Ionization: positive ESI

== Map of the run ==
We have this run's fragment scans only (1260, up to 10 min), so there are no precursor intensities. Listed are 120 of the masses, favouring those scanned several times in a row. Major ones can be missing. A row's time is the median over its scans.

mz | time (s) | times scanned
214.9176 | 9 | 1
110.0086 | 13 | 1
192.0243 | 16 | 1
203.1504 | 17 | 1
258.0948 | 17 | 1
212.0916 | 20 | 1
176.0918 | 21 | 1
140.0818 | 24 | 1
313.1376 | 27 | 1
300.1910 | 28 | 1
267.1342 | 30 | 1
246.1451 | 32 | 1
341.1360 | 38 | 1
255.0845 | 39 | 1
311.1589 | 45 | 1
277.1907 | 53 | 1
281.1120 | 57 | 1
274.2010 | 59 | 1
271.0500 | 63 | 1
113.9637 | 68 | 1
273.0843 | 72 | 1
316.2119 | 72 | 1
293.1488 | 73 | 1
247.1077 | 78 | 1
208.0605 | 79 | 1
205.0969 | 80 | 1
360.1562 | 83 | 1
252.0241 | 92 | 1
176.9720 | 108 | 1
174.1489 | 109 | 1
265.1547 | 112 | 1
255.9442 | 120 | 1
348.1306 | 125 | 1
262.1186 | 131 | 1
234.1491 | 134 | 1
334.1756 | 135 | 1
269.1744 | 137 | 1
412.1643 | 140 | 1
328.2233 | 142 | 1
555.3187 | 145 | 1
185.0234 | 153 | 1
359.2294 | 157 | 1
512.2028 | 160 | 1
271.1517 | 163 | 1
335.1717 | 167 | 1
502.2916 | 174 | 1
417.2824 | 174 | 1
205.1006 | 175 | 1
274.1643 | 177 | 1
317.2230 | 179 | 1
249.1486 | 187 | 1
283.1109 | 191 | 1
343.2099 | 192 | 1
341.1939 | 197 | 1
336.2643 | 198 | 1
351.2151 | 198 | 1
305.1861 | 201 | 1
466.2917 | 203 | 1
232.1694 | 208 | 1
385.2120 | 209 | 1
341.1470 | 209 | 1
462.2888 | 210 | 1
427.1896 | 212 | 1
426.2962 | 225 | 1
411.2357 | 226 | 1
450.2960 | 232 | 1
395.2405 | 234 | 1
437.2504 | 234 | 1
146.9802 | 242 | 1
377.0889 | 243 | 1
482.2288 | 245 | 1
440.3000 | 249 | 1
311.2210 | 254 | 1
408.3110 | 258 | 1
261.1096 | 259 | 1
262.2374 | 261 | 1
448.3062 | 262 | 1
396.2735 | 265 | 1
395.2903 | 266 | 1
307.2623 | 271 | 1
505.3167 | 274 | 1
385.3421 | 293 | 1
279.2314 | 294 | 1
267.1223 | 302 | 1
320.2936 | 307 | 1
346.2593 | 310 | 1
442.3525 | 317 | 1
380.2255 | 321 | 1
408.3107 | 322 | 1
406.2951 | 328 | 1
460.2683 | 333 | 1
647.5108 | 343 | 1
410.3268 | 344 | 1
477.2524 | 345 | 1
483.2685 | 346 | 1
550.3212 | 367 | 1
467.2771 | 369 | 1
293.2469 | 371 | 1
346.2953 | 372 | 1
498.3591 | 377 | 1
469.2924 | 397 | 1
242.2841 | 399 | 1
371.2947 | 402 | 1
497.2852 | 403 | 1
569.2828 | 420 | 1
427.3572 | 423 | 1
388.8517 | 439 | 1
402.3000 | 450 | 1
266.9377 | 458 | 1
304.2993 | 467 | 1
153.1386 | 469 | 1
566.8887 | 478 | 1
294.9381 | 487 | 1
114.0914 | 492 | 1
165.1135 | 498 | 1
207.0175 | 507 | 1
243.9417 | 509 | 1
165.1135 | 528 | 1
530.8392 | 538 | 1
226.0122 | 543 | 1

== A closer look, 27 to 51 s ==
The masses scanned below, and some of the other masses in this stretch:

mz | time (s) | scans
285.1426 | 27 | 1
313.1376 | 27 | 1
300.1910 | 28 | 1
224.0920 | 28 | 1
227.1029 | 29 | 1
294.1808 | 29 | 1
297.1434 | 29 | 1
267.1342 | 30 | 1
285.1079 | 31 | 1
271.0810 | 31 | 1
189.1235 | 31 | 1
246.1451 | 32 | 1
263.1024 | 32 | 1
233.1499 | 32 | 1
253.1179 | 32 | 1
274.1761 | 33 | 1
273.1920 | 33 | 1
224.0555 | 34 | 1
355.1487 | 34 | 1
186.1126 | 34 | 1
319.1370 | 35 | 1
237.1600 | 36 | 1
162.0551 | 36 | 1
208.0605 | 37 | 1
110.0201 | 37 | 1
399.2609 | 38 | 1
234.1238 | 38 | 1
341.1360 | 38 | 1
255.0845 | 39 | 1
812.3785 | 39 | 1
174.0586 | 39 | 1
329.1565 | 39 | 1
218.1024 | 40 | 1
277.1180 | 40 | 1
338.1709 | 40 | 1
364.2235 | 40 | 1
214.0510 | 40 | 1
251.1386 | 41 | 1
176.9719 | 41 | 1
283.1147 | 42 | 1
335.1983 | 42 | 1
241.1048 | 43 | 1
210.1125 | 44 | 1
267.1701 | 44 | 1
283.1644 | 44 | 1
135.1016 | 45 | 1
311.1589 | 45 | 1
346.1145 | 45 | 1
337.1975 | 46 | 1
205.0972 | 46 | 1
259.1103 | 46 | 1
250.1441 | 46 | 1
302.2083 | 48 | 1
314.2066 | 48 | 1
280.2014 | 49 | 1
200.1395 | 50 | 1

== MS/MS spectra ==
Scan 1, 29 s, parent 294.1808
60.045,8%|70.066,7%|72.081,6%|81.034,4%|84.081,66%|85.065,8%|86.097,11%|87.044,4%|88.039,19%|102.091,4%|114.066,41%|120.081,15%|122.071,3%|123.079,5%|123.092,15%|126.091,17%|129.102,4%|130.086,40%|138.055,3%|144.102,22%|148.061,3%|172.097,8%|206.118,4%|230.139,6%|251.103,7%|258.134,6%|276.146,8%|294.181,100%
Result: Likely formula C15H23N3O3 ([M+H]+, ion C15H24N3O3+). Likely class: Carboxylic acids and derivatives.
Chance of each structure for C15H23N3O3 [M+H]+:
  phenylalanyllysine, NCCCCC(NC(=O)C(N)Cc1ccccc1)C(=O)O: 0.13
  Lysylphenylalanine, NCCCCC(N)C(=O)NC(Cc1ccccc1)C(=O)O: 0.04
  not listed: 0.83
Peak assignments:
  m/z 60.045 C2H6NO+
  m/z 70.066 C4H8N+
  m/z 72.081 C4H10N+
  m/z 81.034 C5H5O+
  m/z 84.081 C5H10N+
  m/z 85.065 C5H9O+
  m/z 86.097 C5H12N+
  m/z 87.044 C4H7O2+
  m/z 88.039 C3H6NO2+
  m/z 102.091 C5H12NO+
  m/z 114.066 C4H8N3O+
  m/z 120.081 C8H10N+
  m/z 122.071 C6H8N3+
  m/z 123.092 C7H11N2+
  m/z 126.091 C7H12NO+
  m/z 129.102 C6H13N2O+
  m/z 130.086 C6H12NO2+
  m/z 138.055 C7H8NO2+
  m/z 144.102 C7H14NO2+
  m/z 172.097 C8H14NO3+
  m/z 206.118 C12H16NO2+ loss of C3H8N2O
  m/z 276.146 C15H20N2O3+•
  m/z 294.181 C15H24N3O3+ precursor

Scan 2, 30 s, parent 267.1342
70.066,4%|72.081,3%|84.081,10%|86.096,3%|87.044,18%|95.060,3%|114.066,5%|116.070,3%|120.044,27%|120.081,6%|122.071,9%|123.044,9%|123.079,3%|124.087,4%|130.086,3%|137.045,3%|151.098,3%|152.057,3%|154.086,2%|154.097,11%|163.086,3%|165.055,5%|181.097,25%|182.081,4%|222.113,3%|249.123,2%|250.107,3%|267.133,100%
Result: Likely formula C13H18N2O4 ([M+H]+, ion C13H19N2O4+).
Chance of each structure for C13H18N2O4 [M+H]+:
  2-(4-aminobutanoylamino)-3-(4-hydroxyphenyl)propanoic acid, NCCCC(=O)NC(Cc1ccc(O)cc1)C(=O)O: 0.35
  CC(CC(N)=O)NC(Cc1ccc(O)cc1)C(=O)O: 0.04
  not listed: 0.61
Peak assignments:
  m/z 70.066 C4H8N+
  m/z 72.081 C4H10N+
  m/z 84.081 C5H10N+
  m/z 86.096 C5H12N+
  m/z 87.044 C4H7O2+
  m/z 95.060 C5H7N2+
  m/z 116.070 C5H10NO2+
  m/z 120.044 C7H6NO+
  m/z 120.081 C8H10N+
  m/z 123.044 C7H7O2+
  m/z 130.086 C6H12NO2+
  m/z 154.086 C8H12NO2+
  m/z 163.086 C9H11N2O+
  m/z 165.055 C9H9O3+
  m/z 181.097 C9H13N2O2+ loss of C4H6O2
  m/z 182.081 C9H12NO3+ loss of C4H7NO
  m/z 222.113 C12H16NO3+ loss of CH3NO
  m/z 249.123 C13H17N2O3+ loss of H2O
  m/z 250.107 C13H16NO4+ loss of NH3
  m/z 267.133 C13H19N2O4+ precursor

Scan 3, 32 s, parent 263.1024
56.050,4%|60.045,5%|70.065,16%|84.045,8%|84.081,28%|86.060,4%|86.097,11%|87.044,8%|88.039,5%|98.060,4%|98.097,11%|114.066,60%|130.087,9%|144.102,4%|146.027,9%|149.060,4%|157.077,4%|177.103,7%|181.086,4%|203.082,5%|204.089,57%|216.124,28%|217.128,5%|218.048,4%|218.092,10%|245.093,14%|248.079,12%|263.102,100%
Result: Tentative composition C13H15N2O4+. This spectrum alone may not be enough to confirm it.
Peak assignments:
  m/z 56.050 C3H6N+
  m/z 60.045 C2H6NO+
  m/z 70.065 C4H8N+
  m/z 84.045 C4H6NO+
  m/z 84.081 C5H10N+
  m/z 86.060 C4H8NO+
  m/z 87.044 C4H7O2+
  m/z 88.039 C3H6NO2+
  m/z 98.060 C5H8NO+
  m/z 149.060 C9H9O2+
  m/z 157.077 C10H9N2+
  m/z 177.103 C10H13N2O+ loss of C3H2O3
  m/z 181.086 C10H13O3+ loss of C3H2N2O
  m/z 203.082 C11H11N2O2+ loss of C2H4O2
  m/z 204.089 C11H12N2O2+•
  m/z 245.093 C13H13N2O3+ loss of H2O
  m/z 248.079 C12H12N2O4+•
  m/z 263.102 C13H15N2O4+ precursor

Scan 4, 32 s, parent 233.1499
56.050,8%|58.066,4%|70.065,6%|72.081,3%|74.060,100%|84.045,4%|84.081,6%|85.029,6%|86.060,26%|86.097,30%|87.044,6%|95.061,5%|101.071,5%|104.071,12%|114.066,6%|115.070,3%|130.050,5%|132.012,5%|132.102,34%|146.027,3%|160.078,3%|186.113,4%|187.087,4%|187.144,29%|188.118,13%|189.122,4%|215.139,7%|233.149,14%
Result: Likely formula C10H20N2O4 ([M+H]+, ion C10H21N2O4+). Likely class: Carboxylic acids and derivatives.
Peak assignments:
  m/z 56.050 C3H6N+
  m/z 70.065 C4H8N+
  m/z 74.060 C3H8NO+
  m/z 84.081 C5H10N+
  m/z 85.029 C4H5O2+
  m/z 86.060 C4H8NO+
  m/z 86.097 C5H12N+
  m/z 87.044 C4H7O2+
  m/z 95.061 C5H7N2+
  m/z 101.071 C4H9N2O+
  m/z 104.071 C4H10NO2+
  m/z 130.050 C5H8NO3+
  m/z 132.102 C6H14NO2+
  m/z 187.144 C9H19N2O2+ loss of CH2O2
  m/z 215.139 C10H19N2O3+ loss of H2O
  m/z 233.149 C10H21N2O4+ precursor

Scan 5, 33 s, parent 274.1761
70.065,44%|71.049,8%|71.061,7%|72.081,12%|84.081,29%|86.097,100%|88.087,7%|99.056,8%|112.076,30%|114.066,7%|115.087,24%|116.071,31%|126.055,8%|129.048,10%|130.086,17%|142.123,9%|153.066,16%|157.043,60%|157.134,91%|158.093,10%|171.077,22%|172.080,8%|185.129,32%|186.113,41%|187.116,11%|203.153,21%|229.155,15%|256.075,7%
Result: Tentative composition C12H24N3O4+.
Chance of each structure for C12H23N3O4 [M+H]+:
  Ala-Leu-Ala, CC(C)CC(NC(=O)C(C)N)C(=O)NC(C)C(=O)O: 0.19
  Ile-Ala-Ala, CCC(C)C(N)C(=O)NC(C)C(=O)NC(C)C(=O)O: 0.09
  Ala-Ile-Ala, CCC(C)C(NC(=O)C(C)N)C(=O)NC(C)C(=O)O: 0.08
  Leu-Ala-Ala, CC(C)CC(N)C(=O)NC(C)C(=O)NC(C)C(=O)O: 0.07
  not listed: 0.57
Peak assignments:
  m/z 70.065 C4H8N+
  m/z 71.049 C4H7O+
  m/z 71.061 C3H7N2+
  m/z 72.081 C4H10N+
  m/z 84.081 C5H10N+
  m/z 86.097 C5H12N+
  m/z 88.087 C3H10N3+
  m/z 99.056 C4H7N2O+
  m/z 112.076 C6H10NO+
  m/z 114.066 C4H8N3O+
  m/z 115.087 C5H11N2O+
  m/z 116.071 C5H10NO2+
  m/z 126.055 C6H8NO2+
  m/z 130.086 C6H12NO2+
  m/z 142.123 C8H16NO+
  m/z 157.134 C8H17N2O+
  m/z 158.093 C6H12N3O2+
  m/z 171.077 C7H11N2O3+
  m/z 185.129 C9H17N2O2+ loss of C3H7NO2
  m/z 186.113 C9H16NO3+ loss of C3H8N2O
  m/z 229.155 C11H21N2O3+ loss of CH3NO

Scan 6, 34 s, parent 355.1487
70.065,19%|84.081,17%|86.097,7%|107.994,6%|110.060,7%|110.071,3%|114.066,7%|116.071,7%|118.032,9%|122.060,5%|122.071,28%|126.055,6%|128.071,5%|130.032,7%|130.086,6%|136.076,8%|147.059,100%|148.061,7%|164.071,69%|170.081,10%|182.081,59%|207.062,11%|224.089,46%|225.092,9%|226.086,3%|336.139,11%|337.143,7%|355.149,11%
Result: Tentative composition C16H23N2O7+. This scan alone may not settle the call.
Peak assignments:
  m/z 70.065 C4H8N+
  m/z 84.081 C5H10N+
  m/z 86.097 C5H12N+
  m/z 107.994 CH2NO5+
  m/z 110.060 C6H8NO+
  m/z 116.071 C5H10NO2+
  m/z 122.060 C7H8NO+
  m/z 126.055 C6H8NO2+
  m/z 128.071 C6H10NO2+
  m/z 130.086 C6H12NO2+
  m/z 136.076 C8H10NO+
  m/z 164.071 C9H10NO2+
  m/z 170.081 C8H12NO3+
  m/z 182.081 C9H12NO3+
  m/z 207.062 C6H11N2O6+
  m/z 355.149 C16H23N2O7+ precursor

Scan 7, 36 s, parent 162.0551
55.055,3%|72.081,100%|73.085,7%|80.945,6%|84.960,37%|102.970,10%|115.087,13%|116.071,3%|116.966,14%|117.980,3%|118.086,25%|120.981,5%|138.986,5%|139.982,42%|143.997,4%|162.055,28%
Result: Tentative composition C9H8NO2+. This scan alone may not settle the call. Much of the strong signal is not assigned to this ion.

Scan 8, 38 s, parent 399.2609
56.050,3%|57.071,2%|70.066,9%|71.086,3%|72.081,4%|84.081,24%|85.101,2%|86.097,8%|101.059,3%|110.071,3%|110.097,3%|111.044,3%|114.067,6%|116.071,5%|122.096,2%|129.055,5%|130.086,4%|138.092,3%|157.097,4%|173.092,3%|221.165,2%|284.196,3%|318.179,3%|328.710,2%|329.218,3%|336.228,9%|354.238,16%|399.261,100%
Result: Tentative composition C19H35N4O5+. Another ion of the same compound would help confirm this.
Peak assignments:
  m/z 56.050 C3H6N+
  m/z 57.071 C4H9+
  m/z 70.066 C4H8N+
  m/z 71.086 C5H11+
  m/z 72.081 C4H10N+
  m/z 84.081 C5H10N+
  m/z 85.101 C6H13+
  m/z 86.097 C5H12N+
  m/z 101.059 C5H9O2+
  m/z 110.071 C5H8N3+
  m/z 110.097 C7H12N+
  m/z 111.044 C6H7O2+
  m/z 114.067 C4H8N3O+
  m/z 116.071 C5H10NO2+
  m/z 122.096 C8H12N+
  m/z 129.055 C6H9O3+
  m/z 130.086 C6H12NO2+
  m/z 138.092 C8H12NO+
  m/z 157.097 C7H13N2O2+
  m/z 173.092 C7H13N2O3+
  m/z 221.165 C13H21N2O+
  m/z 284.196 C14H26N3O3+
  m/z 329.218 C15H29N4O4+ loss of C4H6O
  m/z 336.228 C18H30N3O3+ loss of CH5NO2
  m/z 354.238 C18H32N3O4+ loss of CH3NO
  m/z 399.261 C19H35N4O5+ precursor

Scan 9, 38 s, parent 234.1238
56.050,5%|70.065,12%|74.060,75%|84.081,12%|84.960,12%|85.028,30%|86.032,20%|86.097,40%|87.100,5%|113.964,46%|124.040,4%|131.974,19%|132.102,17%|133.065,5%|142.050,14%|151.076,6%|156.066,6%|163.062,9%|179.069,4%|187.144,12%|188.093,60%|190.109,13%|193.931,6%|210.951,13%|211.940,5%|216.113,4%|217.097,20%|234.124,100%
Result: Tentative composition C12H16N3O2+.

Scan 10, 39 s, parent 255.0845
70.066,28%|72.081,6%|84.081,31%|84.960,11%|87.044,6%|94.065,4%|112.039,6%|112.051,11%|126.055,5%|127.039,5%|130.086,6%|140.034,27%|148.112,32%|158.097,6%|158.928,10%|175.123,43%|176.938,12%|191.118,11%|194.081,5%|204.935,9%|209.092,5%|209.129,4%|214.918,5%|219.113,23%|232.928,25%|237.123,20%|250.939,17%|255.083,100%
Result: Fragments with one fitting formula: 127.039 C6H7O3+, 112.051 C4H6N3O+, 112.039 C5H6NO2+, 94.065 C6H8N+, 87.044 C4H7O2+, 84.081 C5H10N+, 72.081 C4H10N+, 70.066 C4H8N+. No confident formula. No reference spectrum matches.

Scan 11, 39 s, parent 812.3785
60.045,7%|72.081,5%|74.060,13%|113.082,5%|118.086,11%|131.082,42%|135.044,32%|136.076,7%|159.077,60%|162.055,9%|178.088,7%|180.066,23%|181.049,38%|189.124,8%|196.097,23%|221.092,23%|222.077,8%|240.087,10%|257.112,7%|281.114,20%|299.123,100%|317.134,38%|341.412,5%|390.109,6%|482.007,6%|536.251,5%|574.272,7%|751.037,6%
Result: Fragments with one fitting formula: 159.077 C6H11N2O3+, 136.076 C8H10NO+, 131.082 C5H11N2O2+, 118.086 C5H12NO2+, 113.082 C4H9N4+, 74.060 C3H8NO+, 72.081 C4H10N+, 60.045 C2H6NO+. No confident formula. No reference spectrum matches.

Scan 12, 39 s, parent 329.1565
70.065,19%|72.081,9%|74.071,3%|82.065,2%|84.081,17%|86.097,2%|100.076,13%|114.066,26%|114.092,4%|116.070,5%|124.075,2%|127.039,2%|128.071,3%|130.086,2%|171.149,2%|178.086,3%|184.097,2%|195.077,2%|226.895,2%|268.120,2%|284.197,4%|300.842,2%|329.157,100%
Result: Fragments with one fitting formula: 128.071 C6H10NO2+, 116.070 C5H10NO2+, 114.092 C6H12NO+, 114.066 C4H8N3O+, 100.076 C5H10NO+, 86.097 C5H12N+, 84.081 C5H10N+, 82.065 C5H8N+, 74.071 C2H8N3+, 72.081 C4H10N+, 70.065 C4H8N+. Tentative formulas, best first: C12H21N6O5+ 0.17. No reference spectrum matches.

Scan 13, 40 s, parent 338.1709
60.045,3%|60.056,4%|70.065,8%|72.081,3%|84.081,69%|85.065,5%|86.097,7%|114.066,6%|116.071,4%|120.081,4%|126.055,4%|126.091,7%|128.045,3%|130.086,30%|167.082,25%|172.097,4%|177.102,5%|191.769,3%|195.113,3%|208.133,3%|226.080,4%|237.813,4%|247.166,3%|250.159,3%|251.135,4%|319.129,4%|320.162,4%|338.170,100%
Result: Tentative composition C16H24N3O5+.
Peak assignments:
  m/z 60.045 C2H6NO+
  m/z 70.065 C4H8N+
  m/z 72.081 C4H10N+
  m/z 84.081 C5H10N+
  m/z 85.065 C5H9O+
  m/z 86.097 C5H12N+
  m/z 114.066 C4H8N3O+
  m/z 116.071 C5H10NO2+
  m/z 120.081 C8H10N+
  m/z 126.055 C6H8NO2+
  m/z 126.091 C7H12NO+
  m/z 128.045 C4H6N3O2+
  m/z 130.086 C6H12NO2+
  m/z 167.082 C8H11N2O2+
  m/z 172.097 C8H14NO3+
  m/z 177.102 C10H13N2O+
  m/z 195.113 C10H15N2O2+
  m/z 208.133 C12H18NO2+
  m/z 320.162 C16H22N3O4+ loss of H2O
  m/z 338.170 C16H24N3O5+ precursor

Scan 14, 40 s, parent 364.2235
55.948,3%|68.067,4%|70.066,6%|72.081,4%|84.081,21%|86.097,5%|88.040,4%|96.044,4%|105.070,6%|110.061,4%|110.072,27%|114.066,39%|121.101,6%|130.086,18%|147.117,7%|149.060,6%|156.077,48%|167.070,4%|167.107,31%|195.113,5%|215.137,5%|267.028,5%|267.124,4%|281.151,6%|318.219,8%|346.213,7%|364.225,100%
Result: The ion is C19H30N3O4+. Likely class: Carboxylic acids and derivatives. This scan alone may not settle the call.
Peak assignments:
  m/z 70.066 C4H8N+
  m/z 72.081 C4H10N+
  m/z 84.081 C5H10N+
  m/z 86.097 C5H12N+
  m/z 88.040 C3H6NO2+
  m/z 96.044 C5H6NO+
  m/z 105.070 C8H9+
  m/z 110.061 C6H8NO+
  m/z 110.072 C5H8N3+
  m/z 114.066 C4H8N3O+
  m/z 121.101 C9H13+
  m/z 130.086 C6H12NO2+
  m/z 147.117 C11H15+
  m/z 149.060 C9H9O2+
  m/z 156.077 C6H10N3O2+
  m/z 167.070 C9H11O3+
  m/z 167.107 C10H15O2+
  m/z 195.113 C10H15N2O2+
  m/z 281.151 C14H21N2O4+ loss of C5H9N
  m/z 318.219 C18H28N3O2+ loss of CH2O2
  m/z 346.213 C19H28N3O3+ loss of H2O
  m/z 364.225 C19H30N3O4+ precursor

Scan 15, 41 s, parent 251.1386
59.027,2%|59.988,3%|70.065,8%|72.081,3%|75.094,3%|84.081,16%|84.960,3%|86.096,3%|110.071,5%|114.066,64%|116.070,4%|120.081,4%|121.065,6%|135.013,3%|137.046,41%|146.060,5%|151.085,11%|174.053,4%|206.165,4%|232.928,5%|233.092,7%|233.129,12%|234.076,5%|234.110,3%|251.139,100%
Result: The ion is C13H19N2O3+. Another ion of the same compound would help confirm this.

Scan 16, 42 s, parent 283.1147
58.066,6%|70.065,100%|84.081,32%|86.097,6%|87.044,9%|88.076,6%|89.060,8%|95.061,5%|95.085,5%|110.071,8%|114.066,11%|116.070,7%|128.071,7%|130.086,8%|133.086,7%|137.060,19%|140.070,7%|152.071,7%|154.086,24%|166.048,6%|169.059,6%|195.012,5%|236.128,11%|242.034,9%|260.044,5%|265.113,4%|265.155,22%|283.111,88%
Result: Fragments with one fitting formula: 133.086 C6H13O3+, 116.070 C5H10NO2+, 110.071 C5H8N3+, 95.085 C7H11+, 89.060 C4H9O2+, 88.076 C4H10NO+, 87.044 C4H7O2+, 84.081 C5H10N+, 70.065 C4H8N+, 58.066 C3H8N+. Tentative formulas, best first: C10H15N6O4+ 0.18. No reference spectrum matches.

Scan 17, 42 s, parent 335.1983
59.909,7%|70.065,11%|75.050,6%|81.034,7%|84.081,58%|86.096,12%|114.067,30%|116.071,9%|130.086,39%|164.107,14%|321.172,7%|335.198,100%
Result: Fragments with one fitting formula: 164.107 C10H14NO+, 130.086 C6H12NO2+, 116.071 C5H10NO2+, 86.096 C5H12N+, 84.081 C5H10N+, 81.034 C5H5O+, 70.065 C4H8N+. No confident formula. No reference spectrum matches.

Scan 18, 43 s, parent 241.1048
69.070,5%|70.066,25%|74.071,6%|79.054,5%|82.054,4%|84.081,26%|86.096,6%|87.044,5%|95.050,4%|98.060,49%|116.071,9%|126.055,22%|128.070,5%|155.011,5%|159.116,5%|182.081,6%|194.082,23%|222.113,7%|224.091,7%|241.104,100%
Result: Fragments with one fitting formula: 116.071 C5H10NO2+, 98.060 C5H8NO+, 87.044 C4H7O2+, 86.096 C5H12N+, 84.081 C5H10N+, 79.054 C6H7+, 74.071 C2H8N3+, 70.066 C4H8N+, 69.070 C5H9+. No confident formula. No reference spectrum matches.

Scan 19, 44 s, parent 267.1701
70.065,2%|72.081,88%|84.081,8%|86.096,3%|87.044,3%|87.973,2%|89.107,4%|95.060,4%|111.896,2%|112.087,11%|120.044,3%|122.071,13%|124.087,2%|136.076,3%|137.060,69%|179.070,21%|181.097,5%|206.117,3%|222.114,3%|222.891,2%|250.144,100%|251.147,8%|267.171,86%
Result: [M+H]+ of C14H22N2O3; best candidate, uncertain: COc1cc(CCC(=O)NCCCCN)ccc1O. Likely class: Phenols.
Chance of each structure for C14H22N2O3 [M+H]+:
  COc1cc(CCC(=O)NCCCCN)ccc1O: 0.59
  COc1ccc(CCC(=O)NCCCCN)cc1O (in silico): 0.04
  not listed: 0.37
Peak assignments:
  m/z 72.081 C4H10N+
  m/z 84.081 C5H10N+
  m/z 89.107 C4H13N2+
  m/z 137.060 C8H9O2+
  m/z 179.070 C10H11O3+ loss of C4H12N2
  m/z 181.097 C9H13N2O2+ loss of C5H10O
  m/z 250.144 C14H20NO3+ loss of NH3
  m/z 267.171 C14H23N2O3+ precursor

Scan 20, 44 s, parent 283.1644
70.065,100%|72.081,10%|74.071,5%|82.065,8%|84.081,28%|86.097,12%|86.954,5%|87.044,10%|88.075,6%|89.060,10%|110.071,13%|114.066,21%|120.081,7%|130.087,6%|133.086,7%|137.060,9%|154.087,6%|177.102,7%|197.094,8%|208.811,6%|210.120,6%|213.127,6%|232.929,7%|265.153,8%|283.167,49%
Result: Tentative composition C14H23N2O4+. This scan alone may not settle the call.
Peak assignments:
  m/z 70.065 C4H8N+
  m/z 72.081 C4H10N+
  m/z 82.065 C5H8N+
  m/z 84.081 C5H10N+
  m/z 86.097 C5H12N+
  m/z 87.044 C4H7O2+
  m/z 88.075 C4H10NO+
  m/z 120.081 C8H10N+
  m/z 130.087 C6H12NO2+
  m/z 137.060 C8H9O2+
  m/z 154.087 C8H12NO2+
  m/z 177.102 C10H13N2O+
  m/z 283.167 C14H23N2O4+ precursor

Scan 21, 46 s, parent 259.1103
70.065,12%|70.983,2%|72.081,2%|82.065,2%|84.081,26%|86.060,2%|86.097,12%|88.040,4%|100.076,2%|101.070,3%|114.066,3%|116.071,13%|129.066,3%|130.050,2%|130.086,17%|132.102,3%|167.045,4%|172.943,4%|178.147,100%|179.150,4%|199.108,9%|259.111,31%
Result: Fragments with one fitting formula: 130.086 C6H12NO2+, 116.071 C5H10NO2+, 86.097 C5H12N+, 84.081 C5H10N+, 70.065 C4H8N+. Tentative formulas, best first: C11H19N2O3S+ 0.41. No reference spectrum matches.

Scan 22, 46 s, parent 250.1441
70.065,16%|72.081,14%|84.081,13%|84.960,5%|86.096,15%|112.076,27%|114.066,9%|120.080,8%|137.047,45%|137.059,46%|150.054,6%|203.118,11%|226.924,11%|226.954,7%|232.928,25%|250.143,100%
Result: Comes out with scan 19, and the two masses fit one molecule, C14H22N2O3, as [M+H]+ there and [M+H-NH3]+ here. The ion is then C14H20NO3+.
Peak assignments:
  m/z 70.065 C4H8N+
  m/z 72.081 C4H10N+
  m/z 84.081 C5H10N+
  m/z 86.096 C5H12N+
  m/z 112.076 C6H10NO+
  m/z 120.080 C8H10N+
  m/z 137.047 C7H7NO2+•
  m/z 137.059 C8H9O2+
  m/z 250.143 C14H20NO3+ precursor

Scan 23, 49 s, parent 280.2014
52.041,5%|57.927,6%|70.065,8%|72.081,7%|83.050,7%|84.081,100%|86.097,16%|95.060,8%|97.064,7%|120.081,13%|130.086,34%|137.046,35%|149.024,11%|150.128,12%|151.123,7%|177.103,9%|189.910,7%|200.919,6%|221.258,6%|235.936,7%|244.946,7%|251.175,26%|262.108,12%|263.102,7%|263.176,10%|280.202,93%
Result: Fragments with one fitting formula: 151.123 C9H15N2+, 150.128 C10H16N+, 130.086 C6H12NO2+, 120.081 C8H10N+, 95.060 C5H7N2+, 86.097 C5H12N+, 84.081 C5H10N+, 83.050 C5H7O+, 72.081 C4H10N+, 70.065 C4H8N+. No confident formula. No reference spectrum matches.

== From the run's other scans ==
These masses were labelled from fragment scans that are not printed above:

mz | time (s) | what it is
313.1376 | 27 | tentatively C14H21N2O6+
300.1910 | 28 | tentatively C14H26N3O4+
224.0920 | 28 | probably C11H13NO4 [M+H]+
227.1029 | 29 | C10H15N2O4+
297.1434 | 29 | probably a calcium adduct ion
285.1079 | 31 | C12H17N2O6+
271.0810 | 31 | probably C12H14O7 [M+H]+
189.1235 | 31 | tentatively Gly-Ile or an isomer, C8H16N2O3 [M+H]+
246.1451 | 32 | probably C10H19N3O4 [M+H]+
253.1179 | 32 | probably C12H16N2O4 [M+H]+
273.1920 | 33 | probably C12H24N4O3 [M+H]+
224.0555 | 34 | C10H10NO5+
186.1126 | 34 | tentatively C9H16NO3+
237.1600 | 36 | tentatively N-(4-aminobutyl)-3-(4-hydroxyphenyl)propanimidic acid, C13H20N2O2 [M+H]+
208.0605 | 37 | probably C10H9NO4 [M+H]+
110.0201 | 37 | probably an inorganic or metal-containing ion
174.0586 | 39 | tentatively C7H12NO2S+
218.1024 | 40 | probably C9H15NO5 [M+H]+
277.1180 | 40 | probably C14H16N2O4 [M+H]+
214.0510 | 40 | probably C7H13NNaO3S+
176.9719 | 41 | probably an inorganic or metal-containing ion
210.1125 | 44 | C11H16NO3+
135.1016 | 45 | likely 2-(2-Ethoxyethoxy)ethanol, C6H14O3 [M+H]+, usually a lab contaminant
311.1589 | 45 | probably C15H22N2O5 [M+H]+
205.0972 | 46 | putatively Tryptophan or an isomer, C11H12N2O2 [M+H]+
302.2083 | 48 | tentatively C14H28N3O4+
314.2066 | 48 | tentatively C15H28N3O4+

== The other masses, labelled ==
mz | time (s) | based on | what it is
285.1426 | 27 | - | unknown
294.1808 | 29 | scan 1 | probably C15H23N3O3 [M+H]+
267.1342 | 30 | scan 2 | probably C13H18N2O4 [M+H]+
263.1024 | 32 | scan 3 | tentatively C13H15N2O4+
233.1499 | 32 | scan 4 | probably C10H20N2O4 [M+H]+
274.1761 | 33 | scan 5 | tentatively C12H24N3O4+
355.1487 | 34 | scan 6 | tentatively C16H23N2O7+
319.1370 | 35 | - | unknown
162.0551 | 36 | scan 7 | tentatively C9H8NO2+ (the spectrum may be mixed)
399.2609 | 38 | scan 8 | tentatively C19H35N4O5+
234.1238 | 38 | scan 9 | tentatively C12H16N3O2+
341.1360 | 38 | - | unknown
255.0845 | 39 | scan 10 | unknown
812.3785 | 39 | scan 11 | unknown
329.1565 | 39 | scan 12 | unknown
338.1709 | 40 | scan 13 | tentatively C16H24N3O5+
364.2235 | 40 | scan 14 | probably C19H30N3O4+
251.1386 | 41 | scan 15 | probably C13H19N2O3+
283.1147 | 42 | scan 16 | unknown
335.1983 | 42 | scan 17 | unknown
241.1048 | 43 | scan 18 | unknown
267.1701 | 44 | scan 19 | tentatively COc1cc(CCC(=O)NCCCCN)ccc1O, C14H22N2O3 [M+H]+
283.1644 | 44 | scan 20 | tentatively C14H23N2O4+
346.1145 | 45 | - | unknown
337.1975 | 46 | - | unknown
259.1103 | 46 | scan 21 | unknown
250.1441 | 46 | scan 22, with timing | probably [M+H-NH3]+ of the molecule that gives 267.1701 (tentatively COc1cc(CCC(=O)NCCCCN)ccc1O)
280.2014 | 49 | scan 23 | unknown
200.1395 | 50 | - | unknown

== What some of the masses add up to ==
- At 44 s, 2 masses probably come from one molecule, tentatively COc1cc(CCC(=O)NCCCCN)ccc1O (C14H22N2O3): 267.1701 [M+H]+ and 250.1441 [M+H-NH3]+.